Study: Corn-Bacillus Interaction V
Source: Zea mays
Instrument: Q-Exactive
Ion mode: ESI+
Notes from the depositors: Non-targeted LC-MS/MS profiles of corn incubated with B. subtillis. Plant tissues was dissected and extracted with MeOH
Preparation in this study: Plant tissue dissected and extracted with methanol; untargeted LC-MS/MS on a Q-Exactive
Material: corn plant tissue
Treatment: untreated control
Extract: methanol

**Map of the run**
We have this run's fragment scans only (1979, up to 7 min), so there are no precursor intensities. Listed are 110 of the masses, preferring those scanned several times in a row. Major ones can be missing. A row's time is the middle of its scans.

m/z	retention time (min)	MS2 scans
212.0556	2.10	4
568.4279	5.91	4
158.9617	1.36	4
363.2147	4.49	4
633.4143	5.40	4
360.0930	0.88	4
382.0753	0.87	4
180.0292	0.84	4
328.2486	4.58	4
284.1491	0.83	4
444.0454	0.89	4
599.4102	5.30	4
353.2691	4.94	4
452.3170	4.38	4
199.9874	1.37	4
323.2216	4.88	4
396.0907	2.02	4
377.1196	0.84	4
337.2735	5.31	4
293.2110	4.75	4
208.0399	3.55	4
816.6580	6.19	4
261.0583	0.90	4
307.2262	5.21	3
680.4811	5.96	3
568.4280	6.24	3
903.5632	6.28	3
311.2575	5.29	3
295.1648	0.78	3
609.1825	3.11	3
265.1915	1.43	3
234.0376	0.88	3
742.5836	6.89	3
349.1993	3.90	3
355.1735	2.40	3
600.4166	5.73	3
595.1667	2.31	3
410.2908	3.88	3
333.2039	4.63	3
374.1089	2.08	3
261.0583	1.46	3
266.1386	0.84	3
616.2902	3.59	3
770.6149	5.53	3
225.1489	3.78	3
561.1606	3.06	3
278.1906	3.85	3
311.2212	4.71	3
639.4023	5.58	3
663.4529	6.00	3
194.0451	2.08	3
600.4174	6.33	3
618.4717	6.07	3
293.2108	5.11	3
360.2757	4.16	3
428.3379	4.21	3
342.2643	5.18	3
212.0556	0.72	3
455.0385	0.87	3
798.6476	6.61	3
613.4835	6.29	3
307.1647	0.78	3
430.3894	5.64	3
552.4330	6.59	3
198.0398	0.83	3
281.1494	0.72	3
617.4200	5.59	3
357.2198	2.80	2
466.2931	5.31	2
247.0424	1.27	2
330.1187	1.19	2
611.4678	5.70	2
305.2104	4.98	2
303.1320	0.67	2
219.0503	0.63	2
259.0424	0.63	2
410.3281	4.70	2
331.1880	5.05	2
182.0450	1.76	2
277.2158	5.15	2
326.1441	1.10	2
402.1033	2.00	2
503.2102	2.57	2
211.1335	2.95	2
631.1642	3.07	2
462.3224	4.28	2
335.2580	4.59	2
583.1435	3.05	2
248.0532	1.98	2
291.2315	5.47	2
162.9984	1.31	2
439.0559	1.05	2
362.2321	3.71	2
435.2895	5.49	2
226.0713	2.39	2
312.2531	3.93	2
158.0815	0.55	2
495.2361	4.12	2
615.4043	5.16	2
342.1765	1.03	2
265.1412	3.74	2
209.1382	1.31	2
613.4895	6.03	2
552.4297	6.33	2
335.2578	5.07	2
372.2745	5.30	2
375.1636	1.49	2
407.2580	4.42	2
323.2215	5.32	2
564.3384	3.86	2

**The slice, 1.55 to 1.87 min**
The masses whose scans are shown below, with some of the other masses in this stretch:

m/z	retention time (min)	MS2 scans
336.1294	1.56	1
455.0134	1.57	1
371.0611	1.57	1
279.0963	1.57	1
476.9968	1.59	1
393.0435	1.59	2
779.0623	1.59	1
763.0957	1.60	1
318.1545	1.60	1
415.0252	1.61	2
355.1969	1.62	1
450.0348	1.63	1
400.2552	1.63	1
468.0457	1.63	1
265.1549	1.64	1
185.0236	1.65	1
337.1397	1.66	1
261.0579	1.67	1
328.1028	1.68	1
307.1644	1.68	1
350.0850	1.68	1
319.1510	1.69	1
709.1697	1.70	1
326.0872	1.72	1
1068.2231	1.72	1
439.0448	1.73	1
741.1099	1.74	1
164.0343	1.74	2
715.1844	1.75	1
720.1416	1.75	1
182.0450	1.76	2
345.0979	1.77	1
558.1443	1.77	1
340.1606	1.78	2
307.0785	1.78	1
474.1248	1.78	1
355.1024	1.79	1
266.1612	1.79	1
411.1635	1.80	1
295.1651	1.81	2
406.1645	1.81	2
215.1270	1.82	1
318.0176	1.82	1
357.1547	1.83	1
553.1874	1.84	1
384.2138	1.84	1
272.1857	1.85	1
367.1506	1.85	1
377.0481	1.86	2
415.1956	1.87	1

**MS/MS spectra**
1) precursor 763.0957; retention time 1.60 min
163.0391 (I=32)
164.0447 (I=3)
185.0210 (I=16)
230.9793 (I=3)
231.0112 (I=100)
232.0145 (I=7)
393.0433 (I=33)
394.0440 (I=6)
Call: The ion is C30H28NaO22+.
Peak formulas, by exact mass:
- 231.0112 C6H8NaO8+
- 185.0210 C9H6NaO3+
- 163.0391 C9H7O3+

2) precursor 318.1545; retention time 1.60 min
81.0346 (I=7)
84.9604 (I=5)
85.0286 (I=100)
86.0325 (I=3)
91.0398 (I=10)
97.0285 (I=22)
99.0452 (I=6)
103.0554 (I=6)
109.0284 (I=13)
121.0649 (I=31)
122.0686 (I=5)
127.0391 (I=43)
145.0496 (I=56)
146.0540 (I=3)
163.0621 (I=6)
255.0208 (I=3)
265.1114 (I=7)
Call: Tentatively Salidroside, OCC1OC(OCCc2ccc(O)cc2)C(O)C(O)C1O or a related isomer (C14H20O7, [M+NH4]+). Likely class: Organooxygen compounds.
Peak formulas, by exact mass:
- 145.0496 C6H9O4+
- 127.0391 C6H7O3+
- 121.0649 C8H9O+
- 109.0284 C6H5O2+
- 97.0285 C5H5O2+
- 91.0398 C3H7O3+
- 85.0286 C4H5O2+
- 81.0346 C5H5O+

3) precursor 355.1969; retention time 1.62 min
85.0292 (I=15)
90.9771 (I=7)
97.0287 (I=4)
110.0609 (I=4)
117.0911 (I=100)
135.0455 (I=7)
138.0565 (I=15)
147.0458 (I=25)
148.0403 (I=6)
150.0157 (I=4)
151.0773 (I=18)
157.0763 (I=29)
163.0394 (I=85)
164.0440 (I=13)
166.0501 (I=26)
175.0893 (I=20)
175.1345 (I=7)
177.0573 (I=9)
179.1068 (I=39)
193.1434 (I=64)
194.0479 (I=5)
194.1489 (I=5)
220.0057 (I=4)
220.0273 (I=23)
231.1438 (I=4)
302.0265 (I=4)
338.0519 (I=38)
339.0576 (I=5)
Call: C15H31O9+; most likely C15H30O9 as [M+H]+. No structure assigned.
Peak formulas, by exact mass:
- 193.1434 C9H21O4+
- 179.1068 C11H15O2+
- 163.0394 C9H7O3+
- 117.0911 C6H13O2+
- 97.0287 C5H5O2+
- 85.0292 C4H5O2+

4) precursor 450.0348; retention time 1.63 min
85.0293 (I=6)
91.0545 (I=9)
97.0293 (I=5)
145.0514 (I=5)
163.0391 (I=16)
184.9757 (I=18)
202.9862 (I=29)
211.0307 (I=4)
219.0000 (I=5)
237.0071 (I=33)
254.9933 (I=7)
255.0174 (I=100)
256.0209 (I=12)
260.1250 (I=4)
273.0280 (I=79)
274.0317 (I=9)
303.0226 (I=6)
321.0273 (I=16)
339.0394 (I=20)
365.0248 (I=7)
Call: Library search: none. Ranked ion formulas (unconfirmed): C12H18N3NaO10PS+ 0.16. Low-mass fragments fit 91.0545 C7H7+, 85.0293 C4H5O2+.

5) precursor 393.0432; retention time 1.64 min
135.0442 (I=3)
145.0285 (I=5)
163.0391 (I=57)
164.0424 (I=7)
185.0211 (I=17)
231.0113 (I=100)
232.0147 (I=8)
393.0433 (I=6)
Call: [M+Na]+ of C15H14O11; best candidate, uncertain: 2-O-Caffeoylhydroxycitric acid, O=C(O)CC(O)(C(=O)O)C(OC(=O)C=Cc1ccc(O)c(O)c1)C(=O)O.
Peak formulas, by exact mass:
- 393.0433 precursor
- 231.0113 C6H8NaO8+
- 185.0211 C9H6NaO3+
- 163.0391 C9H7O3+
- 145.0285 C9H5O2+
Structure candidates for C15H14O11 [M+Na]+, most likely first:
- 2-O-Caffeoylhydroxycitric acid, O=C(O)CC(O)(C(=O)O)C(OC(=O)C=Cc1ccc(O)c(O)c1)C(=O)O, p=0.59
- not listed, p=0.41

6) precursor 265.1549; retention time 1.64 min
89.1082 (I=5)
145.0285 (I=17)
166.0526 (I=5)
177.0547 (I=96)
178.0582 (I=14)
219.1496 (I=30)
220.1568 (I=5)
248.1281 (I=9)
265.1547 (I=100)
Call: The ion is C14H21N2O3+. Likely class: Cinnamic acids and derivatives.
Peak formulas, by exact mass:
- 265.1547 precursor
- 248.1281 C14H18NO3+ loss of NH3
- 219.1496 C13H19N2O+ loss of CH2O2
- 177.0547 C10H9O3+ loss of C4H12N2
- 145.0285 C9H5O2+
- 89.1082 C4H13N2+

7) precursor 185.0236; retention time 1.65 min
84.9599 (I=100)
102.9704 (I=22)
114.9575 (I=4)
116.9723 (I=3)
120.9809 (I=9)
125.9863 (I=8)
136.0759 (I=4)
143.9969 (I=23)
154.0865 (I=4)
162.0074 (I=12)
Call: Likely calcium adduct ion: CaC5H9N2O3+.

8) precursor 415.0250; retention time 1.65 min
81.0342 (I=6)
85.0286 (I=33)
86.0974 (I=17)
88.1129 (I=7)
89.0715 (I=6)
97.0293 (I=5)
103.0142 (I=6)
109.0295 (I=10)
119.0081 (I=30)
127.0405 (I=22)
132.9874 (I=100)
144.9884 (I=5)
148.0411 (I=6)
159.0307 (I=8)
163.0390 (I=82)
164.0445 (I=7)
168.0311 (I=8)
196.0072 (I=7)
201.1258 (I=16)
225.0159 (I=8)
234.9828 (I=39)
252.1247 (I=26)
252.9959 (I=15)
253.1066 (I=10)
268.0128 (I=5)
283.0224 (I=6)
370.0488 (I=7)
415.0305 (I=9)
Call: Comes out with scan 5, and together they fit one molecule, C15H14O11, as [M+Na]+ there and [M+2Na-H]+ here. Without that clue: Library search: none. No confident formula. Low-mass fragments fit 109.0295 C6H5O2+, 97.0293 C5H5O2+, 89.0715 C3H9N2O+, 88.1129 C5H14N+, 86.0974 C5H12N+, 85.0286 C4H5O2+, 81.0342 C5H5O+.

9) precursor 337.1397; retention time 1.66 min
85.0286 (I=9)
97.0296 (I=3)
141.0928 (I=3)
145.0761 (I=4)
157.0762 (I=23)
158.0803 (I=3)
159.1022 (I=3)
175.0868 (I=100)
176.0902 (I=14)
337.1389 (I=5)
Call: C16H21N2O6+; most likely C16H20N2O6 as [M+H]+. No structure assigned.
Peak formulas, by exact mass:
- 337.1389 precursor
- 175.0868 C10H11N2O+
- 157.0762 C10H9N2+
- 85.0286 C4H5O2+

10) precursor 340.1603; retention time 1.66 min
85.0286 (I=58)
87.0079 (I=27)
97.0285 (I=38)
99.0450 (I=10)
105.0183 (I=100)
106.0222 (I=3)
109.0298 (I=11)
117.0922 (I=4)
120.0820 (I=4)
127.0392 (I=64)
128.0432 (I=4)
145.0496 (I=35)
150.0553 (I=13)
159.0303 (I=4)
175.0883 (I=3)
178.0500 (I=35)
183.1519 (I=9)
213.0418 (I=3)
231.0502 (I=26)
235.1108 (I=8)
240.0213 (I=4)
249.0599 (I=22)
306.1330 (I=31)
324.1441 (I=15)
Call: The ion is C13H26NO9+.
Peak formulas, by exact mass:
- 178.0500 C9H8NO3+
- 150.0553 C8H8NO2+
- 145.0496 C6H9O4+
- 127.0392 C6H7O3+
- 105.0183 C3H5O4+
- 99.0450 C5H7O2+
- 97.0285 C5H5O2+
- 87.0079 C3H3O3+
- 85.0286 C4H5O2+

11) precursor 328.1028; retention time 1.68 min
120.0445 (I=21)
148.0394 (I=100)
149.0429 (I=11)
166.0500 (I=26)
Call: C14H18NO8+; most likely C14H17NO8 as [M+H]+. No structure assigned.
Peak formulas, by exact mass:
- 166.0500 C8H8NO3+
- 148.0394 C8H6NO2+
- 120.0445 C7H6NO+
Structure candidates for C14H17NO8 [M+H]+, most likely first:
- HBOA + O-Hex, O=C1Nc2ccccc2OC1OC1OC(CO)C(O)C(O)C1O, p=0.37
- O=C1Oc2ccccc2NC1OC1OC(CO)C(O)C(O)C1O, p=0.11
- not listed, p=0.52

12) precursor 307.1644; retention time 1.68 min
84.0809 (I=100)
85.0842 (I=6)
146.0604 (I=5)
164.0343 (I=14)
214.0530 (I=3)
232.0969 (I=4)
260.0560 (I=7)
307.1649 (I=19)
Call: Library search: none. Ranked ion formulas (unconfirmed): C16H23N2O4+ 0.10. Low-mass fragments fit 84.0809 C5H10N+.

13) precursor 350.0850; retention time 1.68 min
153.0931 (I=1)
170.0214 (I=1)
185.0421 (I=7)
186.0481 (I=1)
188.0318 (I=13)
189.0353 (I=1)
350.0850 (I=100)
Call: Comes out with scan 11, and the two masses fit one molecule, C14H17NO8, as [M+H]+ there and [M+Na]+ here. The ion is then C14H17NNaO8+.
Peak formulas, by exact mass:
- 350.0850 precursor
- 188.0318 C8H7NNaO3+
- 185.0421 C6H10NaO5+
- 170.0214 C8H5NNaO2+
Structure candidates for C14H17NO8 [M+Na]+, most likely first:
- HBOA + O-Hex, O=C1Nc2ccccc2OC1OC1OC(CO)C(O)C(O)C1O, p=0.34
- O=C1Oc2ccccc2NC1OC1OC(CO)C(O)C(O)C1O, p=0.05
- not listed, p=0.61

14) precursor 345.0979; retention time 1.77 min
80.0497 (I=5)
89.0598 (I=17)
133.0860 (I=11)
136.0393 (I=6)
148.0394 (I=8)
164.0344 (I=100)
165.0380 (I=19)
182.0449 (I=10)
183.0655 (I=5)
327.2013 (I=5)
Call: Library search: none. No confident formula. Low-mass fragments fit 89.0598 C4H9O2+, 80.0497 C5H6N+.

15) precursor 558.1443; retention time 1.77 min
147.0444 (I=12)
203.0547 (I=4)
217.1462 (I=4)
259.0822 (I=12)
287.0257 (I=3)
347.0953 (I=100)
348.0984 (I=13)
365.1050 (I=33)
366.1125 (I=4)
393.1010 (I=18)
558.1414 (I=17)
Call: C21H29NNaO15+; most likely C21H29NO15 as [M+Na]+. No structure assigned.
Peak formulas, by exact mass:
- 558.1414 precursor
- 365.1050 C12H22NaO11+
- 347.0953 C12H20NaO10+
- 259.0822 C11H15O7+
- 147.0444 C9H7O2+
Structure candidates for C21H29NO15 [M+Na]+, most likely first:
- COc1ccc2c(c1)OC(OC1OC(COC3OC(CO)C(O)C(O)C3O)C(O)C(O)C1O)C(=O)N2O (in silico), p=0.07
- COc1ccc2c(c1)OC(OC1OC(CO)C(OC3OC(CO)C(O)C(O)C3O)C(O)C1O)C(=O)N2O (in silico), p=0.05
- not listed, p=0.88

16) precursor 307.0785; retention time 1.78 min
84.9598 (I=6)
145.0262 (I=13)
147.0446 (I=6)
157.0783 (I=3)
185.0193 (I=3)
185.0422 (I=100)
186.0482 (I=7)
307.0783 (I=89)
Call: C13H16NaO7+; most likely C13H16O7 as [M+Na]+. No structure assigned. Likely class: Organooxygen compounds.
Peak formulas, by exact mass:
- 307.0783 precursor
- 185.0422 C6H10NaO5+
- 147.0446 C9H7O2+
- 145.0262 C7H6NaO2+
Structure candidates for C13H16O7 [M+Na]+, most likely first:
- Benzoyl-beta-D-glucoside, O=C(OC1OC(CO)C(O)C(O)C1O)c1ccccc1, p=0.28
- Helicin, O=Cc1ccccc1OC1OC(CO)C(O)C(O)C1O, p=0.21
- Helicid, O=Cc1ccc(OC2OC(CO)C(O)C(O)C2O)cc1, p=0.04
- not listed, p=0.47

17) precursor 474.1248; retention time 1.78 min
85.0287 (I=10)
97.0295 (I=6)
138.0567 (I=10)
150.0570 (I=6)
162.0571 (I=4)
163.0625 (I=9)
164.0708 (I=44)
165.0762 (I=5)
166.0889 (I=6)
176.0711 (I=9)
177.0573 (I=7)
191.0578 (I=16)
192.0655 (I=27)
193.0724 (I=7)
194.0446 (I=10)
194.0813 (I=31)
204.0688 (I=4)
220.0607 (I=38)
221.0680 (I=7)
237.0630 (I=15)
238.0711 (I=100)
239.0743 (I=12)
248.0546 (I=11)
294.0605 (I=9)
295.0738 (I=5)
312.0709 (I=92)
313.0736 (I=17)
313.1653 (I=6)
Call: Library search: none. Ranked ion formulas (unconfirmed): C19H24NO13+ 0.74. Top candidate: [M+NH4]+ of C19H20O13. If C19H24NO13+: assigned product ions: 312.0709 C13H14NO8+, 294.0605 C13H12NO7+, 248.0546 C12H10NO5+, 238.0711 C11H12NO5+, 220.0607 C11H10NO4+, 194.0813 C10H12NO3+, 194.0446 C9H8NO4+, 192.0655 C10H10NO3+, 176.0711 C10H10NO2+, 164.0708 C9H10NO2+, 85.0287 C4H5O2+. Neutral losses: C6H10O5 to 312.0709.

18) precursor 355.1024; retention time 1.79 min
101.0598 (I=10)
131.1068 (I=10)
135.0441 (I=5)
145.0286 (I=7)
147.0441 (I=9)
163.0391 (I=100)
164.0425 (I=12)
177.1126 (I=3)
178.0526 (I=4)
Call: [M+H]+ of C16H18O9. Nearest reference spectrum Chlorogenic Acid, O=C(C=Cc1ccc(O)c(O)c1)OC1CC(O)(C(=O)O)CC(O)C1O; the fit is partial, so an isomer is as likely. Could also be Cryptochlorogenic acid (O=C(C=Cc1ccc(O)c(O)c1)OC1C(O)CC(O)(C(=O)O)CC1O). Belongs to Organic oxygen compounds / Organooxygen compounds.
Peak formulas, by exact mass:
- 163.0391 C9H7O3+
- 145.0286 C9H5O2+
- 135.0441 C8H7O2+

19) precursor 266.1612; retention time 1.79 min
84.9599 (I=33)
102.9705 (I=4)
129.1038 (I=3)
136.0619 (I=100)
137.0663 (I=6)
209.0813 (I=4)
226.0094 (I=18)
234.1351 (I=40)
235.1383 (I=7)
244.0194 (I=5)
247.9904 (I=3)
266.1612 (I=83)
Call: Tentative composition C12H20N5O2+.
Peak formulas, by exact mass:
- 266.1612 precursor
- 234.1351 C11H16N5O+ loss of CH4O
- 136.0619 C5H6N5+

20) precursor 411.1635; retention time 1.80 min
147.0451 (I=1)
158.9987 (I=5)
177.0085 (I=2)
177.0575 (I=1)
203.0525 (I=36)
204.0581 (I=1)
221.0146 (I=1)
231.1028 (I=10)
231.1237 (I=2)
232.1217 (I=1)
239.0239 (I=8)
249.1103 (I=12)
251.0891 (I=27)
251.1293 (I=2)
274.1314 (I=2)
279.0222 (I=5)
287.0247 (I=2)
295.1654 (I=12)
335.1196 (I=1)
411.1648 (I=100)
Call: C18H28NaO9+; most likely C18H28O9 as [M+Na]+. No structure assigned.
Peak formulas, by exact mass:
- 411.1648 precursor
- 251.1293 C14H19O4+
- 251.0891 C11H16NaO5+
- 249.1103 C12H18NaO4+
- 231.1237 C11H19O5+
- 203.0525 C6H12NaO6+
- 147.0451 C9H7O2+
Structure candidates for C18H28O9 [M+Na]+, most likely first:
- CC=CC(CC1C(=O)CCC1CC(=O)O)OC1OC(CO)C(O)C(O)C1O, p=0.08
- beta-Glucopyranosyl-11-hydroxyjasmonic acid, CC(C=CCC1C(=O)CCC1CC(=O)O)OC1OC(CO)C(O)C(O)C1O, p=0.04
- not listed, p=0.88

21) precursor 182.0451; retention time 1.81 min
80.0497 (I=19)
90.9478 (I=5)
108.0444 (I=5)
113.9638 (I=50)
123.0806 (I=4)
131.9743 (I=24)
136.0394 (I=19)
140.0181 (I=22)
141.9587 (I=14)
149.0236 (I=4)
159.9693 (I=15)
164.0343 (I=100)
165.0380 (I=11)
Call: C8H8NO4+; most likely C8H7NO4 as [M+H]+. No structure assigned.
Peak formulas, by exact mass:
- 164.0343 C8H6NO3+ loss of H2O
- 136.0394 C7H6NO2+ loss of CH2O2
- 108.0444 C6H6NO+ loss of C2H2O3
- 80.0497 C5H6N+
Structure candidates for C8H7NO4 [M+H]+, most likely first:
- DIBOA, O=C1C(O)Oc2ccccc2N1O, p=0.36
- 4-aminophthalic acid, Nc1ccc(C(=O)O)c(C(=O)O)c1, p=0.09
- 5-formamido-2-hydroxybenzoic acid, O=CNc1ccc(O)c(C(=O)O)c1, p=0.05
- O=C1Nc2ccc(O)cc2OC1O, p=0.04
- 3-Aminophthalic acid, Nc1cccc(C(=O)O)c1C(=O)O, p=0.04
- not listed, p=0.42

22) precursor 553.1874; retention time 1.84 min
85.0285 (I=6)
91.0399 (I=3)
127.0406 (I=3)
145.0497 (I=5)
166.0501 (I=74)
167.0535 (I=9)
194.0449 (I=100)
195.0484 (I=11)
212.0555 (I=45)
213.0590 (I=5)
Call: Comes out with scan 15, and together they fit one molecule, C21H29NO15, as [M+Na]+ there and [M+NH4]+ here. Tentatively DIBOA dihexose, COc1ccc2c(c1)OC(OC1OC(CO)C(O)C(OC3OC(CO)C(O)C(O)C3O)C1O)C(=O)N2O or a related isomer (C21H29NO15, [M+NH4]+).
Peak formulas, by exact mass:
- 212.0555 C9H10NO5+
- 194.0449 C9H8NO4+
- 166.0501 C8H8NO3+
- 145.0497 C6H9O4+
- 85.0285 C4H5O2+
Structure candidates for C21H29NO15 [M+NH4]+, most likely first:
- DIBOA dihexose, COc1ccc2c(c1)OC(OC1OC(CO)C(O)C(OC3OC(CO)C(O)C(O)C3O)C1O)C(=O)N2O, p=0.26
- COc1ccc2c(c1)OC(OC1OC(CO)C(O)C(O)C1O)C(=O)N2OC1OC(CO)C(O)C(O)C1O, p=0.13
- COc1ccc2c(c1)OC(OC1OC(COC3OC(CO)C(O)C(O)C3O)C(O)C(O)C1O)C(=O)N2O (in silico), p=0.05
- COc1ccc2c(c1)OC(OC1OC(CO)C(OC3OC(CO)C(O)C(O)C3O)C(O)C1O)C(=O)N2O (in silico), p=0.03
- DIMBOA + O-Hex-Hex, COc1ccc2c(c1)OC(OC1OC(CO)C(O)C(O)C1OC1OC(CO)C(O)C(O)C1O)C(=O)N2O (in silico), p=0.03
- not listed, p=0.50

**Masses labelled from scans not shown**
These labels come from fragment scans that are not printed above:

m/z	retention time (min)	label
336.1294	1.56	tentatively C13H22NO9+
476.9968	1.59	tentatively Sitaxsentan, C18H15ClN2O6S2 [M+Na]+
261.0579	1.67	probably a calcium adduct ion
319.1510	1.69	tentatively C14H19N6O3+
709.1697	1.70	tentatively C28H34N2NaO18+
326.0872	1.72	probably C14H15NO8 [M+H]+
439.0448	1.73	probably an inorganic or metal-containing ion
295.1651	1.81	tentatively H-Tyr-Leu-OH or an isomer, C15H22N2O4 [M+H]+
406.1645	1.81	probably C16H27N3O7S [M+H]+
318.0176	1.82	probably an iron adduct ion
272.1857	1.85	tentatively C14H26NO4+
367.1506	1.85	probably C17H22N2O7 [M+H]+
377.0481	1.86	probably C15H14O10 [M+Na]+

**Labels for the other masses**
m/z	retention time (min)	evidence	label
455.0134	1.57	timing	probably [M+H]+ of the molecule that gives 476.9968 (tentatively Sitaxsentan)
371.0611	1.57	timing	probably [M+H]+ of the molecule that gives 393.0435 (tentatively 2-O-Caffeoylhydroxycitric acid)
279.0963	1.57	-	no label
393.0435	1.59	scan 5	tentatively 2-O-Caffeoylhydroxycitric acid, C15H14O11 [M+Na]+
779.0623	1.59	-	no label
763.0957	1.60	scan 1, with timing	probably [2M+Na]+ of the molecule that gives 393.0435 (tentatively 2-O-Caffeoylhydroxycitric acid)
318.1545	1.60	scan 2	tentatively Salidroside or an isomer, C14H20O7 [M+NH4]+
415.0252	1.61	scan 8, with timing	probably [M+2Na-H]+ of the molecule that gives 393.0435 (tentatively 2-O-Caffeoylhydroxycitric acid)
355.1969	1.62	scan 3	probably C15H30O9 [M+H]+
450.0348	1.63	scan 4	no label
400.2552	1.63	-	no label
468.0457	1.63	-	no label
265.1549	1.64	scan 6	C14H21N2O3+
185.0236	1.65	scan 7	probably a calcium adduct ion
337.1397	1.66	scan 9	probably C16H20N2O6 [M+H]+
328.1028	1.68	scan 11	probably C14H17NO8 [M+H]+
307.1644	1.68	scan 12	no label
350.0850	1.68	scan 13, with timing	probably [M+Na]+ of the molecule that gives 328.1028 (C14H17NO8)
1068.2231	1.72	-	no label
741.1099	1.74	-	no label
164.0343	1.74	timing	probably [M+H-H2O]+ of the molecule that gives 182.0450 (C8H7NO4)
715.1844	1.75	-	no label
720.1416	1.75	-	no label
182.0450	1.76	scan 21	probably C8H7NO4 [M+H]+
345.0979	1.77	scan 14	no label
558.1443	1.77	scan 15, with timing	probably [M+Na]+ of the molecule that gives 553.1874 (tentatively DIBOA dihexose or an isomer)
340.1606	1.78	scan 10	C13H26NO9+
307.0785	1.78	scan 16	probably C13H16O7 [M+Na]+
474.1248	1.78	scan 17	no label
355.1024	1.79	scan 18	tentatively Chlorogenic Acid or an isomer, C16H18O9 [M+H]+
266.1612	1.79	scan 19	tentatively C12H20N5O2+
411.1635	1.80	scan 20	probably C18H28O9 [M+Na]+
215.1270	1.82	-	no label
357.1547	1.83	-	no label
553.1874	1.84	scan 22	tentatively DIBOA dihexose or an isomer, C21H29NO15 [M+NH4]+
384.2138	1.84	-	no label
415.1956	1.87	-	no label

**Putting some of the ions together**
- At 1.59 min, 2 masses probably come from one molecule, tentatively Sitaxsentan (C18H15ClN2O6S2): 476.9968 [M+Na]+ and 455.0134 [M+H]+.
- At 1.59 min, 4 masses probably come from one molecule, tentatively 2-O-Caffeoylhydroxycitric acid (C15H14O11): 393.0435 [M+Na]+, 371.0611 [M+H]+, 415.0252 [M+2Na-H]+ and 763.0957 [2M+Na]+.
- At 1.68 min, 2 masses probably come from one molecule, C14H17NO8: 328.1028 [M+H]+ and 350.0850 [M+Na]+.
- At 1.76 min, 2 masses probably come from one molecule, C8H7NO4: 182.0450 [M+H]+ and 164.0343 [M+H-H2O]+.
- At 1.84 min, 2 masses probably come from one molecule, tentatively DIBOA dihexose or an isomer (C21H29NO15): 553.1874 [M+NH4]+ and 558.1443 [M+Na]+.